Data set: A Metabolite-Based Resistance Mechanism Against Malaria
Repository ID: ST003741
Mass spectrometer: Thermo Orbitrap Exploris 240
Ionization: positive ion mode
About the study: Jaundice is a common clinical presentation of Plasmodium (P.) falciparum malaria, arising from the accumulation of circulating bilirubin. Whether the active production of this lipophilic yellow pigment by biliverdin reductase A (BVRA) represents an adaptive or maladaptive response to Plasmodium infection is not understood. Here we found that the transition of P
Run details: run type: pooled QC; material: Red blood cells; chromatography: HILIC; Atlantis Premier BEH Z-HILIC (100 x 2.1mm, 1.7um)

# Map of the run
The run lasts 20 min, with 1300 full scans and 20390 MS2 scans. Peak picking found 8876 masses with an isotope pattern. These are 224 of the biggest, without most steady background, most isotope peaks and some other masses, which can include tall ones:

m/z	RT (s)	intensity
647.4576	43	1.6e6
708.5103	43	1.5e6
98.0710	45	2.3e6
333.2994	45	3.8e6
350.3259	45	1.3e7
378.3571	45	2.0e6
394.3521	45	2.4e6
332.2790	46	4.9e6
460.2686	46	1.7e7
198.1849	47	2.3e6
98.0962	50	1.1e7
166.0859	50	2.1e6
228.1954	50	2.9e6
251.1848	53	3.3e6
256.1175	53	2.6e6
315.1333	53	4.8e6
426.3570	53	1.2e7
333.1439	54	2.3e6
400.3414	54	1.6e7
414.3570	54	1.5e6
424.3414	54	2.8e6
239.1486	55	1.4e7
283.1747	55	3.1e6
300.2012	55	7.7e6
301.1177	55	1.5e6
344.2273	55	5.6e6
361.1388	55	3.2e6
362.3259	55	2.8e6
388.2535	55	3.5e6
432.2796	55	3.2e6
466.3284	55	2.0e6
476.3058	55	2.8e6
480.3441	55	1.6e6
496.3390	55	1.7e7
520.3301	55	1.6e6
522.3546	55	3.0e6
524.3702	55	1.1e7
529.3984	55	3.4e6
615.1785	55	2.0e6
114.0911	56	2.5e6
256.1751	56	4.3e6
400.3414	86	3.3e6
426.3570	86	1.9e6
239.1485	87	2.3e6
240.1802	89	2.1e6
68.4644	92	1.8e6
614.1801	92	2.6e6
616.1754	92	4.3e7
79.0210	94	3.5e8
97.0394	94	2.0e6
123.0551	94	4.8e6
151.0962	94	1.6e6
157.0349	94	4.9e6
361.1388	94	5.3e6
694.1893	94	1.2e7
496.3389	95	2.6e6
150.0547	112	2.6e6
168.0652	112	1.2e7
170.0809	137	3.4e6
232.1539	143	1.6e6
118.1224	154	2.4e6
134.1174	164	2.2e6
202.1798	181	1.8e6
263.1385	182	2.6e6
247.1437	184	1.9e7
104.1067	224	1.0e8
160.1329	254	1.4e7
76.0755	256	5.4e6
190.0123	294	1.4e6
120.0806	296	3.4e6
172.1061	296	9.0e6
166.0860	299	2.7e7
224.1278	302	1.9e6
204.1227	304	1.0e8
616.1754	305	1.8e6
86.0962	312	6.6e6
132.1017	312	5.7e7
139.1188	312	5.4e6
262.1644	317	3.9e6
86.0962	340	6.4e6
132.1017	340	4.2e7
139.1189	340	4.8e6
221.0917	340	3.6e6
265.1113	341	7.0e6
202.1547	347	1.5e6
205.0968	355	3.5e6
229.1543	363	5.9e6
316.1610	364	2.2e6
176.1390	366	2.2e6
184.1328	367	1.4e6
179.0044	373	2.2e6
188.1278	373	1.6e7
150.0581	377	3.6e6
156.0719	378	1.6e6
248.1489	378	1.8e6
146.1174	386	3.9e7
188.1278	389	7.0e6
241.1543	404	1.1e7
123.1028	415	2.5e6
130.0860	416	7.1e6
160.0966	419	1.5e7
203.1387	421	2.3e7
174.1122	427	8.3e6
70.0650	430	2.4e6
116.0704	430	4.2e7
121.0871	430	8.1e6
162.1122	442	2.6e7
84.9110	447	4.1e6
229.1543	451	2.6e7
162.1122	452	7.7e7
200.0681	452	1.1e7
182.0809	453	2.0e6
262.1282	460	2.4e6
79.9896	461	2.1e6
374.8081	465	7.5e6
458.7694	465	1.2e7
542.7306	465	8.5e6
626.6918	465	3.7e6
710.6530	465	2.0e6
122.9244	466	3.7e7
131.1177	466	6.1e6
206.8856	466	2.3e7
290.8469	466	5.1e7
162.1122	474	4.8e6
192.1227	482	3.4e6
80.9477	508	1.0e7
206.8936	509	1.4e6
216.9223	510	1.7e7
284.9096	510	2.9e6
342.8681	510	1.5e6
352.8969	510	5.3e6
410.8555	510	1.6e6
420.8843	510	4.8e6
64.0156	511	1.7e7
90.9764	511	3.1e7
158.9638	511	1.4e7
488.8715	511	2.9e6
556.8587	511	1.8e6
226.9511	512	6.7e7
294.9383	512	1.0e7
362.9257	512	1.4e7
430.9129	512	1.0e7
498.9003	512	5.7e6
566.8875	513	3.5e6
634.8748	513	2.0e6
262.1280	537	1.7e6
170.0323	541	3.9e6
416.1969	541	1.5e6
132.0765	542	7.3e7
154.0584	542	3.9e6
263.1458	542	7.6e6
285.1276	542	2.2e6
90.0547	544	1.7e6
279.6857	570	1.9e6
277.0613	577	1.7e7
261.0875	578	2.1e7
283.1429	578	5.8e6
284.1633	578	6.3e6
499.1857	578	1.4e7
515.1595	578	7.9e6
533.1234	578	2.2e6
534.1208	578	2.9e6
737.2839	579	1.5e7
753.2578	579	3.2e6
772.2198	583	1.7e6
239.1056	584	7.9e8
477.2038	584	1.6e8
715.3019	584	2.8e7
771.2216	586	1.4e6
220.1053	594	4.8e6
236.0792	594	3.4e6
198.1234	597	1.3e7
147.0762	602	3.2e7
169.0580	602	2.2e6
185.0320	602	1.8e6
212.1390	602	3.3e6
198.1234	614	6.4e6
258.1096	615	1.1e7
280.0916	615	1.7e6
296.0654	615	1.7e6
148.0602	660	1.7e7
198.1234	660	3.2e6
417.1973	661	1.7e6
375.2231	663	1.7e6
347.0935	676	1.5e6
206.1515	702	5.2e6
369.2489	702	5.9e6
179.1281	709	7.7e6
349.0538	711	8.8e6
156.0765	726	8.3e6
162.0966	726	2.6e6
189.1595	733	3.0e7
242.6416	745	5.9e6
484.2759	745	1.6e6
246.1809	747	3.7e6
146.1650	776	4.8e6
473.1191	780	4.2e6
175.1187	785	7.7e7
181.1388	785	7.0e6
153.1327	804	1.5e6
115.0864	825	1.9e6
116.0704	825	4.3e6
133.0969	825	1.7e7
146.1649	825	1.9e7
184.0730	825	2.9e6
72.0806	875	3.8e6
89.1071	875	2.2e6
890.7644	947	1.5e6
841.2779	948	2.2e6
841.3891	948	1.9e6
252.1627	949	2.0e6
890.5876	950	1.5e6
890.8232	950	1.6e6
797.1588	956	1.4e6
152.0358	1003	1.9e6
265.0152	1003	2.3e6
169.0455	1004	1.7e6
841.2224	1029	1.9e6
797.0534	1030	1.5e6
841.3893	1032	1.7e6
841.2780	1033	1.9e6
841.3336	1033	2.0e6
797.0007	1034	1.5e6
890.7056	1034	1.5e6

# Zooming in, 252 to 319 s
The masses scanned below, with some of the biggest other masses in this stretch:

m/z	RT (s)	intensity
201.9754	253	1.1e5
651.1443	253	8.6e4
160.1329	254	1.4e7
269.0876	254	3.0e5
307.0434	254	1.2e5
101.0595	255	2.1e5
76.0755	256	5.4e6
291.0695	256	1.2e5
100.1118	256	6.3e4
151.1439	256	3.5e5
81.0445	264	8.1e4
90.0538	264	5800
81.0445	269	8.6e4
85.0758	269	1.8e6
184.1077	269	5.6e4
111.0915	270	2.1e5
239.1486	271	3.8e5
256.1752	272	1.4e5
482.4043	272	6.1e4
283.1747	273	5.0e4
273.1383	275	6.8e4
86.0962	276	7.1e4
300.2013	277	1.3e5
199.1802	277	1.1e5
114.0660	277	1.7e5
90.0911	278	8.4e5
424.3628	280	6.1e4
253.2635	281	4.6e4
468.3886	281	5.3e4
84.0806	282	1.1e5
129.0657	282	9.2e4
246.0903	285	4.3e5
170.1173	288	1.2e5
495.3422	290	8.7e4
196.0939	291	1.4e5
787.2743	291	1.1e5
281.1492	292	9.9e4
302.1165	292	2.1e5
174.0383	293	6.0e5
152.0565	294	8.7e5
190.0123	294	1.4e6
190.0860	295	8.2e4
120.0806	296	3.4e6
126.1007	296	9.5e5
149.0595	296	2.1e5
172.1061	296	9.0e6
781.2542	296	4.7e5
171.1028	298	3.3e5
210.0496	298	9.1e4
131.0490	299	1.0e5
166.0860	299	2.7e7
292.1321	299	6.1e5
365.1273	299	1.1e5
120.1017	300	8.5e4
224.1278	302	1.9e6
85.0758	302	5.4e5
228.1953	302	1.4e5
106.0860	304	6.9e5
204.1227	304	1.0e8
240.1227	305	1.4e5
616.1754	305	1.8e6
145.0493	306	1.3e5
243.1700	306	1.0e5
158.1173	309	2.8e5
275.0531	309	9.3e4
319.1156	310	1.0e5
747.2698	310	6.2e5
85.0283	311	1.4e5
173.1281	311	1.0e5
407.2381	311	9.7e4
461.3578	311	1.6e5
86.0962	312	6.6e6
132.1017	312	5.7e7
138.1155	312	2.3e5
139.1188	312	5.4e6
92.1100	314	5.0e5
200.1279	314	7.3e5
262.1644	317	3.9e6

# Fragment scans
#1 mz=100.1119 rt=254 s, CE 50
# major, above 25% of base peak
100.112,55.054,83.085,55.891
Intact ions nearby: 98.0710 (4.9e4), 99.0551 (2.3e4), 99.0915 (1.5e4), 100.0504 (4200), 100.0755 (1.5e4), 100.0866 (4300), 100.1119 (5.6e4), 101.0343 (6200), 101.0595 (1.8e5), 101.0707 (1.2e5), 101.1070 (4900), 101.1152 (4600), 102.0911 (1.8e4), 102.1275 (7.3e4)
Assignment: Composition C6H14N+; not identified further. (p = 1.00).
Peak formulas, by exact mass:
- 55.054 C4H7+ (loss of C2H7N)
- 83.085 C6H11+ (loss of NH3)
- 100.112 C6H14N+ precursor

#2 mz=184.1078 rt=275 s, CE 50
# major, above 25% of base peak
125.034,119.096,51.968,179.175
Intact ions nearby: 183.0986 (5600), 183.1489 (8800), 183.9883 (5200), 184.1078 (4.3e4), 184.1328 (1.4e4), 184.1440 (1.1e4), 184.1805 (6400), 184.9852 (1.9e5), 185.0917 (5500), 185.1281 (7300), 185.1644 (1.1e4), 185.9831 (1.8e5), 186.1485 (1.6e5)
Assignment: Best ion formula, uncertain: C8H14N3O2+. Much of the strong signal is not assigned to this ion. The spectrum may be mixed.

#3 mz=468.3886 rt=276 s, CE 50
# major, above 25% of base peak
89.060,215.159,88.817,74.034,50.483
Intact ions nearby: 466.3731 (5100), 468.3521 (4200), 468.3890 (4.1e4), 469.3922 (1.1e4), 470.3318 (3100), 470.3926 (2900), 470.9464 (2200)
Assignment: Best ion formula, uncertain: C24H54NO7+. Much of the strong signal is not assigned to this ion.

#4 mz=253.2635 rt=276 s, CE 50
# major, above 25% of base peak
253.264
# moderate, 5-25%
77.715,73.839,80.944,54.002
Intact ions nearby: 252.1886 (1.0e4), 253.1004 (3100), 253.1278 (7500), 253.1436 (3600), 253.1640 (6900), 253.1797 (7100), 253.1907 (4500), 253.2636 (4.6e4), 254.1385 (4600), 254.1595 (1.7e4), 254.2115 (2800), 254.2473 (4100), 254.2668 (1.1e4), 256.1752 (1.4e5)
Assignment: Composition C16H33N2+; not identified further. A better scan would help confirm this.

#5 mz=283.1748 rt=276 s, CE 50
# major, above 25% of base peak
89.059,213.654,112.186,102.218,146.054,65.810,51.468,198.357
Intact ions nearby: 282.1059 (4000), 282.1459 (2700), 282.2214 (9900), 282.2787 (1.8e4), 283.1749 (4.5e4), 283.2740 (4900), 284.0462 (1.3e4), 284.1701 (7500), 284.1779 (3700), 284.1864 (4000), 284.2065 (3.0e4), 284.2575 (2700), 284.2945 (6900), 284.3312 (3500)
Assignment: Composition C12H27O7+; not identified further. A better scan would help confirm this. Much of the strong signal is not assigned to this ion.

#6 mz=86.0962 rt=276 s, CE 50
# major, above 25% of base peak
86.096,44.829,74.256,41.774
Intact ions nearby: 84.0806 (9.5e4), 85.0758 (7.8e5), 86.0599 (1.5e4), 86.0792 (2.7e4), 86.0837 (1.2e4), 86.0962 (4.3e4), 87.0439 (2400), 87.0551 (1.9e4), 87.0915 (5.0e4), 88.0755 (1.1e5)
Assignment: Composition C5H12N+; not identified further. A better scan would help confirm this. The spectrum may be mixed.

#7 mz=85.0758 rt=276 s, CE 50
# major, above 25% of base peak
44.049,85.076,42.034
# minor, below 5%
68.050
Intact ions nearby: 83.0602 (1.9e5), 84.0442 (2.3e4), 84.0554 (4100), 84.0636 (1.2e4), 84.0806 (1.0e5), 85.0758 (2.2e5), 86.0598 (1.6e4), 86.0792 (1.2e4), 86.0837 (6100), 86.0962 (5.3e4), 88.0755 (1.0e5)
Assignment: Best ion formula, uncertain: C4H9N2+. (p = 0.72).
Peak formulas, by exact mass:
- 42.034 C2H4N+ (loss of C2H5N)
- 44.049 C2H6N+ (loss of C2H3N)
- 85.076 C4H9N2+ precursor

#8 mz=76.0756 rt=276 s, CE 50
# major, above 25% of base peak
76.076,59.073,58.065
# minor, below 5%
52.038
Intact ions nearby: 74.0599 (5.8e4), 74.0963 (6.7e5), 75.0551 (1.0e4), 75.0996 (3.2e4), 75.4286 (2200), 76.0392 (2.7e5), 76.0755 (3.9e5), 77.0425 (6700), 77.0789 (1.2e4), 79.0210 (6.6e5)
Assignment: Ion C3H10NO+, likely [M+H]+ of C3H9NO; structure open. (p = 0.86).
Structure candidates, most likely first:
- Trimethylamine N-oxide, C[N+](C)(C)[O-] as [M+H]+ 37%
- Hydroxytrimethylaminium, C[N+](C)(C)O as [M]+ 4%
- N-methylethanamine oxide, CC[NH+](C)[O-] as [M+H]+ 3%
- something else 56%
Peak formulas, by exact mass:
- 58.065 C3H8N+ (loss of H2O)
- 76.076 C3H10NO+ precursor

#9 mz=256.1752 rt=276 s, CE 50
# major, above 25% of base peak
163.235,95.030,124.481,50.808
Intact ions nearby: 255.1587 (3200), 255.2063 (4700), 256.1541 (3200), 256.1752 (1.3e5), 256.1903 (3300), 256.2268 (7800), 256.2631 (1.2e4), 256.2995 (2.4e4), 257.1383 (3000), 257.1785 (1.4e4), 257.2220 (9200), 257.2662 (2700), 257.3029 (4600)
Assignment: Best ion formula, uncertain: C10H26NO6+. A better scan would help confirm this. Much of the strong signal is not assigned to this ion.

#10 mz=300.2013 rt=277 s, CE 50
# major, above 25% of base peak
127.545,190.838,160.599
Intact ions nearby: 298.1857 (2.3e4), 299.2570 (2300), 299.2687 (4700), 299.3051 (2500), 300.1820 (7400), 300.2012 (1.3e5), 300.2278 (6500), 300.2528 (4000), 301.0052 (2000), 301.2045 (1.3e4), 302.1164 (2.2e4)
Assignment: Best ion formula, uncertain: C12H30NO7+. A better scan would help confirm this. Much of the strong signal is not assigned to this ion.

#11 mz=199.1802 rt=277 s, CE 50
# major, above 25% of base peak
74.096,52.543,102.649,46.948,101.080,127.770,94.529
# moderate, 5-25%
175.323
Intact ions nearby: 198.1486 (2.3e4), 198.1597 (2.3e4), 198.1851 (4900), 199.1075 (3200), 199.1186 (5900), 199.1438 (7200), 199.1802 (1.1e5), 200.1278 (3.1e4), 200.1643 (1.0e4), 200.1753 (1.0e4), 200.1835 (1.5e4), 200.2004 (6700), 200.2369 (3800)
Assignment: Best ion formula, uncertain: C11H23N2O+. Much of the strong signal is not assigned to this ion.

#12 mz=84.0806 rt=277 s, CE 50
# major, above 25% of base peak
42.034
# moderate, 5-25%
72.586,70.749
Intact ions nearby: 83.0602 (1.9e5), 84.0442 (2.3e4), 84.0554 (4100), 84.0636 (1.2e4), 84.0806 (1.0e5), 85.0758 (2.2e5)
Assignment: Composition C5H10N+; not identified further. A better scan would help confirm this. (p = 0.98).
Structure candidates for C5H9N [M+H]+, most likely first:
- Isovaleronitrile, CC(C)CC#N 7%
- Pentanenitrile, CCCCC#N 4%
- something else 89%
Peak formulas, by exact mass:
- 42.034 C2H4N+ (loss of C3H6)

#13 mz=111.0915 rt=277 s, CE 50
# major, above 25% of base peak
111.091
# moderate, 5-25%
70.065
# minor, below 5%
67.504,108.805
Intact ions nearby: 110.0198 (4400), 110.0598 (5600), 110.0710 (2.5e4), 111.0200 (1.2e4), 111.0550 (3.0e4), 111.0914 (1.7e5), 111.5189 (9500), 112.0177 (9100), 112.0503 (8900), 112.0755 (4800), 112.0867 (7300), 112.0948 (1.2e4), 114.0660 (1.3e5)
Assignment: Composition C6H11N2+; not identified further. A better scan would help confirm this. (p = 0.98).
Peak formulas, by exact mass:
- 70.065 C4H8N+ (loss of C2H3N)
- 111.091 C6H11N2+ precursor

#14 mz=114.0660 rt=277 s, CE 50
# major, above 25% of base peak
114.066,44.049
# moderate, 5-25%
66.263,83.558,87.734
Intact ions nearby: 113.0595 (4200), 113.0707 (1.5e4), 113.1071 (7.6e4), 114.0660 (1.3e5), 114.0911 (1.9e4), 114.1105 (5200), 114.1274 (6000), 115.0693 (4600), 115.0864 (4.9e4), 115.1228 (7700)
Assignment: Ion C4H8N3O+, likely [M+H]+ of C4H7N3O; structure open. A better scan would help confirm this. (p = 0.71).
Structure candidates for C4H7N3O [M+H]+, most likely first:
- Creatinine, CN1CC(=O)NC1=N 33%
- something else 67%
Peak formulas, by exact mass:
- 44.049 C2H6N+ (loss of C2H2N2O)
- 114.066 C4H8N3O+ precursor

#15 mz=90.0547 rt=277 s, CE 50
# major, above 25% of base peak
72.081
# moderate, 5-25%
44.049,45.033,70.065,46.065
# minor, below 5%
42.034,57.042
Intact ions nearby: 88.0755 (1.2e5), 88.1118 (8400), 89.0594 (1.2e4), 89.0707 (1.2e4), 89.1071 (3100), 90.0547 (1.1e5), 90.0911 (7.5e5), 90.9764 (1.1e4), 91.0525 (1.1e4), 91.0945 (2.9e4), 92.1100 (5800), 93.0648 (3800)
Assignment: Ion C3H8NO2+, likely [M+H]+ of C3H7NO2; structure open. The spectrum may be mixed.

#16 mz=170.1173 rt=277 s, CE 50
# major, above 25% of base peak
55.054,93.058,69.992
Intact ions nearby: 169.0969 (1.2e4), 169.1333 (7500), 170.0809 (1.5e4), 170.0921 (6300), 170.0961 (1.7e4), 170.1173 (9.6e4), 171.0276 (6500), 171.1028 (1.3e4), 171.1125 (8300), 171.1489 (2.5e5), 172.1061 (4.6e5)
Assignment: Ion C9H16NO2+, likely [M+H]+ of C9H15NO2; structure open. (p = 0.85).
Peak formulas, by exact mass:
- 55.054 C4H7+ (loss of C5H9NO2)
- 69.992 C2NO2+ (loss of C7H16)
- 93.058 C6H7N+•

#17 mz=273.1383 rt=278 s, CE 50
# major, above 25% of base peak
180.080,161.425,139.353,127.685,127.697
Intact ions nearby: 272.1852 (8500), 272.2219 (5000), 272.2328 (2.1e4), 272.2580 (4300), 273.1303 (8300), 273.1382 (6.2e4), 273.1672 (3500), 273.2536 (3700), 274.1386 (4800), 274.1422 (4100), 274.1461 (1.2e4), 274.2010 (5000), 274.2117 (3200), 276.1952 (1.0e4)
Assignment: Composition C19H17N2+; not identified further. A better scan would help confirm this. Much of the strong signal is not assigned to this ion.

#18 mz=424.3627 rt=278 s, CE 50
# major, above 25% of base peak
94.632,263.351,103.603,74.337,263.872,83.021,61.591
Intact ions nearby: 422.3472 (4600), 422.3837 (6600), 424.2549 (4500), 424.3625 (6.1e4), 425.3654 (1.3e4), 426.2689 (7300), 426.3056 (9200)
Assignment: Best ion formula, uncertain: C22H50NO6+. A better scan would help confirm this. Much of the strong signal is not assigned to this ion.

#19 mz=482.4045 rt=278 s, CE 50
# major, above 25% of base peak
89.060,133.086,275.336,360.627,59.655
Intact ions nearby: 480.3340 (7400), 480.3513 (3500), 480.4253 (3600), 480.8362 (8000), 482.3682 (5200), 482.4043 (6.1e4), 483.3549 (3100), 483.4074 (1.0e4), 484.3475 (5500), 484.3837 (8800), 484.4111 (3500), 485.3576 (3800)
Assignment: Composition C25H56NO7+; not identified further. A better scan would help confirm this.

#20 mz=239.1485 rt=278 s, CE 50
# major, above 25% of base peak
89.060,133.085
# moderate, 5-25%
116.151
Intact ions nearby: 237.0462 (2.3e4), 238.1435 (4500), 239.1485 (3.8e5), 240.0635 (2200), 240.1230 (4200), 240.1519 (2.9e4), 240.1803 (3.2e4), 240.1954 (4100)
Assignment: Ion C10H23O6+, likely [M+H]+ of C10H22O6; structure open. (p = 0.72).
Structure candidates for C10H22O6 [M+H]+, most likely first:
- pentaethylene glycol, OCCOCCOCCOCCOCCO 46%
- something else 54%
Peak formulas, by exact mass:
- 89.060 C4H9O2+ (loss of C6H14O4)
- 133.085 C6H13O3+ (loss of C4H10O3)

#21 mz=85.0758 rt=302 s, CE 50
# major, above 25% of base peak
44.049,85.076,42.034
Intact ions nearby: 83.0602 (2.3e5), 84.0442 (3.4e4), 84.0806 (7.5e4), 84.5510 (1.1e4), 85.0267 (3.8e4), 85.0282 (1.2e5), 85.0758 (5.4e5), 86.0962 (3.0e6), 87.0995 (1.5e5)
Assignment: Composition C4H9N2+; not identified further. (p = 0.98).
Peak formulas, by exact mass:
- 42.034 C2H4N+ (loss of C2H5N)
- 44.049 C2H6N+ (loss of C2H3N)
- 85.076 C4H9N2+ precursor

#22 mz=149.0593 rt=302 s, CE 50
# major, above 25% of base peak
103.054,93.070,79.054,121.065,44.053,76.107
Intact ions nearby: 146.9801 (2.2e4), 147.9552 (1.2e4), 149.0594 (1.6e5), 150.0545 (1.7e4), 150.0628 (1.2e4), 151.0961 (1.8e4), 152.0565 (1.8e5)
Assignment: Composition C9H9O2+; not identified further. (p = 1.00).
Peak formulas, by exact mass:
- 79.054 C6H7+ (loss of C3H2O2)
- 93.070 C7H9+ (loss of C2O2)
- 103.054 C8H7+ (loss of CH2O2)
- 121.065 C8H9O+ (loss of CO)

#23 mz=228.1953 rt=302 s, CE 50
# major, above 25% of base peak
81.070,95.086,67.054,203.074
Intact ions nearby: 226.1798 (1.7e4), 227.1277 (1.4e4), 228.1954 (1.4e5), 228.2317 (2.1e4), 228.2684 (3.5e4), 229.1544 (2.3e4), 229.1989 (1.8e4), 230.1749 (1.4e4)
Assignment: Composition C13H26NO2+; not identified further. (p = 1.00).
Peak formulas, by exact mass:
- 67.054 C5H7+ (loss of C8H19NO2)
- 81.070 C6H9+ (loss of C7H17NO2)
- 95.086 C7H11+ (loss of C6H15NO2)

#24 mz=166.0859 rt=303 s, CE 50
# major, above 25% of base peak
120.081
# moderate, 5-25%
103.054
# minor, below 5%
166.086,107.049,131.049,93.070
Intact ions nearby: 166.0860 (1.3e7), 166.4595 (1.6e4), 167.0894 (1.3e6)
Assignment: Level 2: Phenylalanine | C9H11NO2 | [M+H]+ | NC(Cc1ccccc1)C(=O)O. Class: Organic acids and derivatives / Carboxylic acids and derivatives.
Peak formulas, by exact mass:
- 93.070 C7H9+ (loss of C2H3NO2)
- 103.054 C8H7+ (loss of CH5NO2)
- 107.049 C7H7O+ (loss of C2H5NO)
- 120.081 C8H10N+ (loss of CH2O2)
- 131.049 C9H7O+ (loss of H2O + NH3)
- 166.086 C9H12NO2+ precursor

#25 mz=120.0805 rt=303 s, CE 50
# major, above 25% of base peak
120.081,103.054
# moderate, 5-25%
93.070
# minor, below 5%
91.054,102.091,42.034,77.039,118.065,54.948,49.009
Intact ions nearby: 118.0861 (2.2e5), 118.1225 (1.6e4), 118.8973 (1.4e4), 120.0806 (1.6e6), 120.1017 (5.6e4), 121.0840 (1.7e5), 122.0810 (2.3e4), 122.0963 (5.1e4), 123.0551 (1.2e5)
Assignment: Appears at about the same time as scan 24, whose fragments include this mass, so it may be a piece formed before the scan. From this scan alone: Composition C8H10N+; not identified further. May be an in-source fragment. (p = 1.00).
Peak formulas, by exact mass:
- 42.034 C2H4N+ (loss of C6H6)
- 91.054 C7H7+ (loss of CH3N)
- 93.070 C7H9+ (loss of HCN)
- 103.054 C8H7+ (loss of NH3)
- 120.081 C8H10N+ precursor

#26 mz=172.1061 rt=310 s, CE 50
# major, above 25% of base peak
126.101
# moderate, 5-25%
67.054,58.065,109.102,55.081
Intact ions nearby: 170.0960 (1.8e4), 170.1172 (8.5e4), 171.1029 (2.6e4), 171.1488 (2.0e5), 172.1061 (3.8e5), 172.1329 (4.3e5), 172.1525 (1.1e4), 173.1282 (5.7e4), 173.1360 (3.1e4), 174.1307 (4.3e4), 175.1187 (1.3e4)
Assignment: Losses from the precursor: CH2O2 to 126.101. Low-mass fragments fit 58.065 C3H8N+. The spectrum may be mixed.

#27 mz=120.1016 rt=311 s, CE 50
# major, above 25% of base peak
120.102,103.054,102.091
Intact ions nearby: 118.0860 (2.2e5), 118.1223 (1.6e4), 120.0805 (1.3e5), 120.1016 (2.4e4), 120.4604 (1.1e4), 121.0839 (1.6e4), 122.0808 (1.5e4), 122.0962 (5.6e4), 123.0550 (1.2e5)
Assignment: Ion C5H14NO2+, likely [M+H]+ of C5H13NO2; structure open. The spectrum may be mixed.

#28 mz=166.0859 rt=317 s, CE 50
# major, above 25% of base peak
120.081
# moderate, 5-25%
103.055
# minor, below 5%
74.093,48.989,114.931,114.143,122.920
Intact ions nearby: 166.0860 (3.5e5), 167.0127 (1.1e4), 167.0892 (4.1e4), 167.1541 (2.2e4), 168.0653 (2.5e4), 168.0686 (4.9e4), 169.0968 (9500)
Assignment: Ion C9H12NO2+, likely [M+H]+ of C9H11NO2; structure open. (p = 0.98).
Structure candidates for C9H11NO2 [M+H]+, most likely first:
- Phenylalanine, NC(Cc1ccccc1)C(=O)O 37%
- something else 63%
Peak formulas, by exact mass:
- 103.055 C8H7+ (loss of CH5NO2)
- 120.081 C8H10N+ (loss of CH2O2)

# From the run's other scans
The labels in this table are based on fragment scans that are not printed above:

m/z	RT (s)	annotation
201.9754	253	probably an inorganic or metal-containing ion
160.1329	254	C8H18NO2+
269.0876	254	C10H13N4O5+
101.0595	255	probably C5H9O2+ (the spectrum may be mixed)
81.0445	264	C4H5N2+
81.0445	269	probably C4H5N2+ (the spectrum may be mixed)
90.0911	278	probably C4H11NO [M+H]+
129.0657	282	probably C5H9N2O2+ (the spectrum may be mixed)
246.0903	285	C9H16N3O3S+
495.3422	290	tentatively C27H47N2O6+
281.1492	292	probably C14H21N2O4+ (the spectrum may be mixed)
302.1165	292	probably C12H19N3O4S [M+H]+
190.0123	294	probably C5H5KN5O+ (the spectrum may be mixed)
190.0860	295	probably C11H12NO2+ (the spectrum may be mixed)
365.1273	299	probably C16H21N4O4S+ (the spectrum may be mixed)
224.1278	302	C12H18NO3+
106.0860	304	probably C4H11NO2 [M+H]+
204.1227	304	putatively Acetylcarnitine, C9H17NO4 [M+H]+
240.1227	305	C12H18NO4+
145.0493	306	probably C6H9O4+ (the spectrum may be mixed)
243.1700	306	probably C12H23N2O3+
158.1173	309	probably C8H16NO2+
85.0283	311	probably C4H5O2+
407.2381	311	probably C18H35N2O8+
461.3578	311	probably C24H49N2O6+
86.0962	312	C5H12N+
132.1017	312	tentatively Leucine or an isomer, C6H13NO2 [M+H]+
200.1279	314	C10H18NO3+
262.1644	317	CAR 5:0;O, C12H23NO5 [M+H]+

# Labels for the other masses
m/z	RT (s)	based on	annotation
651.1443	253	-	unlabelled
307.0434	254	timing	probably [M+K]+ of the molecule that gives 269.0876 (C10H12N4O5)
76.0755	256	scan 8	probably C3H9NO [M+H]+
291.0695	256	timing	probably [M+Na]+ of the molecule that gives 269.0876 (C10H12N4O5)
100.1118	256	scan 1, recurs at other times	C6H14N+ (perhaps background, or a peak's tail)
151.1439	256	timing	probably [2M+H]+ of the molecule that gives 76.0755 (C3H9NO)
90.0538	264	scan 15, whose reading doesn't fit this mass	unlabelled
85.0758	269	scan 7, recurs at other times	tentatively C4H9N2+ (perhaps background, or a peak's tail)
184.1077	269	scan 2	tentatively C8H14N3O2+ (the spectrum may be mixed)
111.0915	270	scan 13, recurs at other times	probably C6H11N2+ (perhaps background, or a peak's tail)
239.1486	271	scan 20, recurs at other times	probably C10H22O6 [M+H]+ (perhaps background, or a peak's tail)
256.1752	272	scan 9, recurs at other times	tentatively C10H26NO6+ (the spectrum may be mixed) (perhaps background, or a peak's tail)
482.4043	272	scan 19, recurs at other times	probably C25H56NO7+ (perhaps background, or a peak's tail)
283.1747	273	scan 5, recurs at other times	probably C12H27O7+ (the spectrum may be mixed) (perhaps background, or a peak's tail)
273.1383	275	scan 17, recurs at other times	probably C19H17N2+ (the spectrum may be mixed) (perhaps background, or a peak's tail)
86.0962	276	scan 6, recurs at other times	probably C5H12N+ (the spectrum may be mixed) (perhaps background, or a peak's tail)
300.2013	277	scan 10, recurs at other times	tentatively C12H30NO7+ (the spectrum may be mixed) (perhaps background, or a peak's tail)
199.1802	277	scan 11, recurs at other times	tentatively C11H23N2O+ (the spectrum may be mixed) (perhaps background, or a peak's tail)
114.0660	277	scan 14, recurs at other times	probably C4H7N3O [M+H]+ (perhaps background, or a peak's tail)
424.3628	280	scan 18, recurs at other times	tentatively C22H50NO6+ (the spectrum may be mixed) (perhaps background, or a peak's tail)
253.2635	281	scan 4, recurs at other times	probably C16H33N2+ (perhaps background, or a peak's tail)
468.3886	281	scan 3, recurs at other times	tentatively C24H54NO7+ (the spectrum may be mixed) (perhaps background, or a peak's tail)
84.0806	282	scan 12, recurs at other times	probably C5H10N+ (perhaps background, or a peak's tail)
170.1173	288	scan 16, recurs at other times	probably C9H15NO2 [M+H]+ (perhaps background, or a peak's tail)
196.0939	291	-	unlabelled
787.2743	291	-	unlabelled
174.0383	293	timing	probably [M+Na]+ of the molecule that gives 190.0123 (C5H5N5O)
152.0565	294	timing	probably [M+H]+ of the molecule that gives 190.0123 (C5H5N5O)
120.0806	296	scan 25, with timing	C8H10N+, probably an in-source fragment of the molecule that gives 166.0860 (putatively Phenylalanine)
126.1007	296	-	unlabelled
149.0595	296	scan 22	C9H9O2+
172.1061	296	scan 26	unlabelled
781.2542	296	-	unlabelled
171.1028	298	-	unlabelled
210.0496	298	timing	probably [M+2Na-H]+ of the molecule that gives 166.0860 (putatively Phenylalanine)
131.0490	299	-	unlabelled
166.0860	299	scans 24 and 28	putatively Phenylalanine, C9H11NO2 [M+H]+
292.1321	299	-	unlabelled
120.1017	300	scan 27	probably C5H13NO2 [M+H]+ (the spectrum may be mixed)
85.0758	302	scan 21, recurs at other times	C4H9N2+ (perhaps background, or a peak's tail)
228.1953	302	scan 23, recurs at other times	C13H26NO2+ (perhaps background, or a peak's tail)
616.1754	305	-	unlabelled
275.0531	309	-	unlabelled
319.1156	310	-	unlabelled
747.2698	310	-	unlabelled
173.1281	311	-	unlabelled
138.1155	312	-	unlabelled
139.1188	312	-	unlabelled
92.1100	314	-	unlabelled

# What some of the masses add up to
- At 254 s, 3 masses probably come from one molecule, C10H12N4O5: 269.0876 [M+H]+, 291.0695 [M+Na]+ and 307.0434 [M+K]+.
- At 256 s, 2 masses probably come from one molecule, C3H9NO: 76.0755 [M+H]+ and 151.1439 [2M+H]+.
- At 294 s, 3 masses probably come from one molecule, C5H5N5O: 190.0123 [M+K]+, 152.0565 [M+H]+ and 174.0383 [M+Na]+.
- At 299 s, 3 masses probably come from one molecule, putatively Phenylalanine (C9H11NO2): 166.0860 [M+H]+, 210.0496 [M+2Na-H]+ and 120.0806 fragment.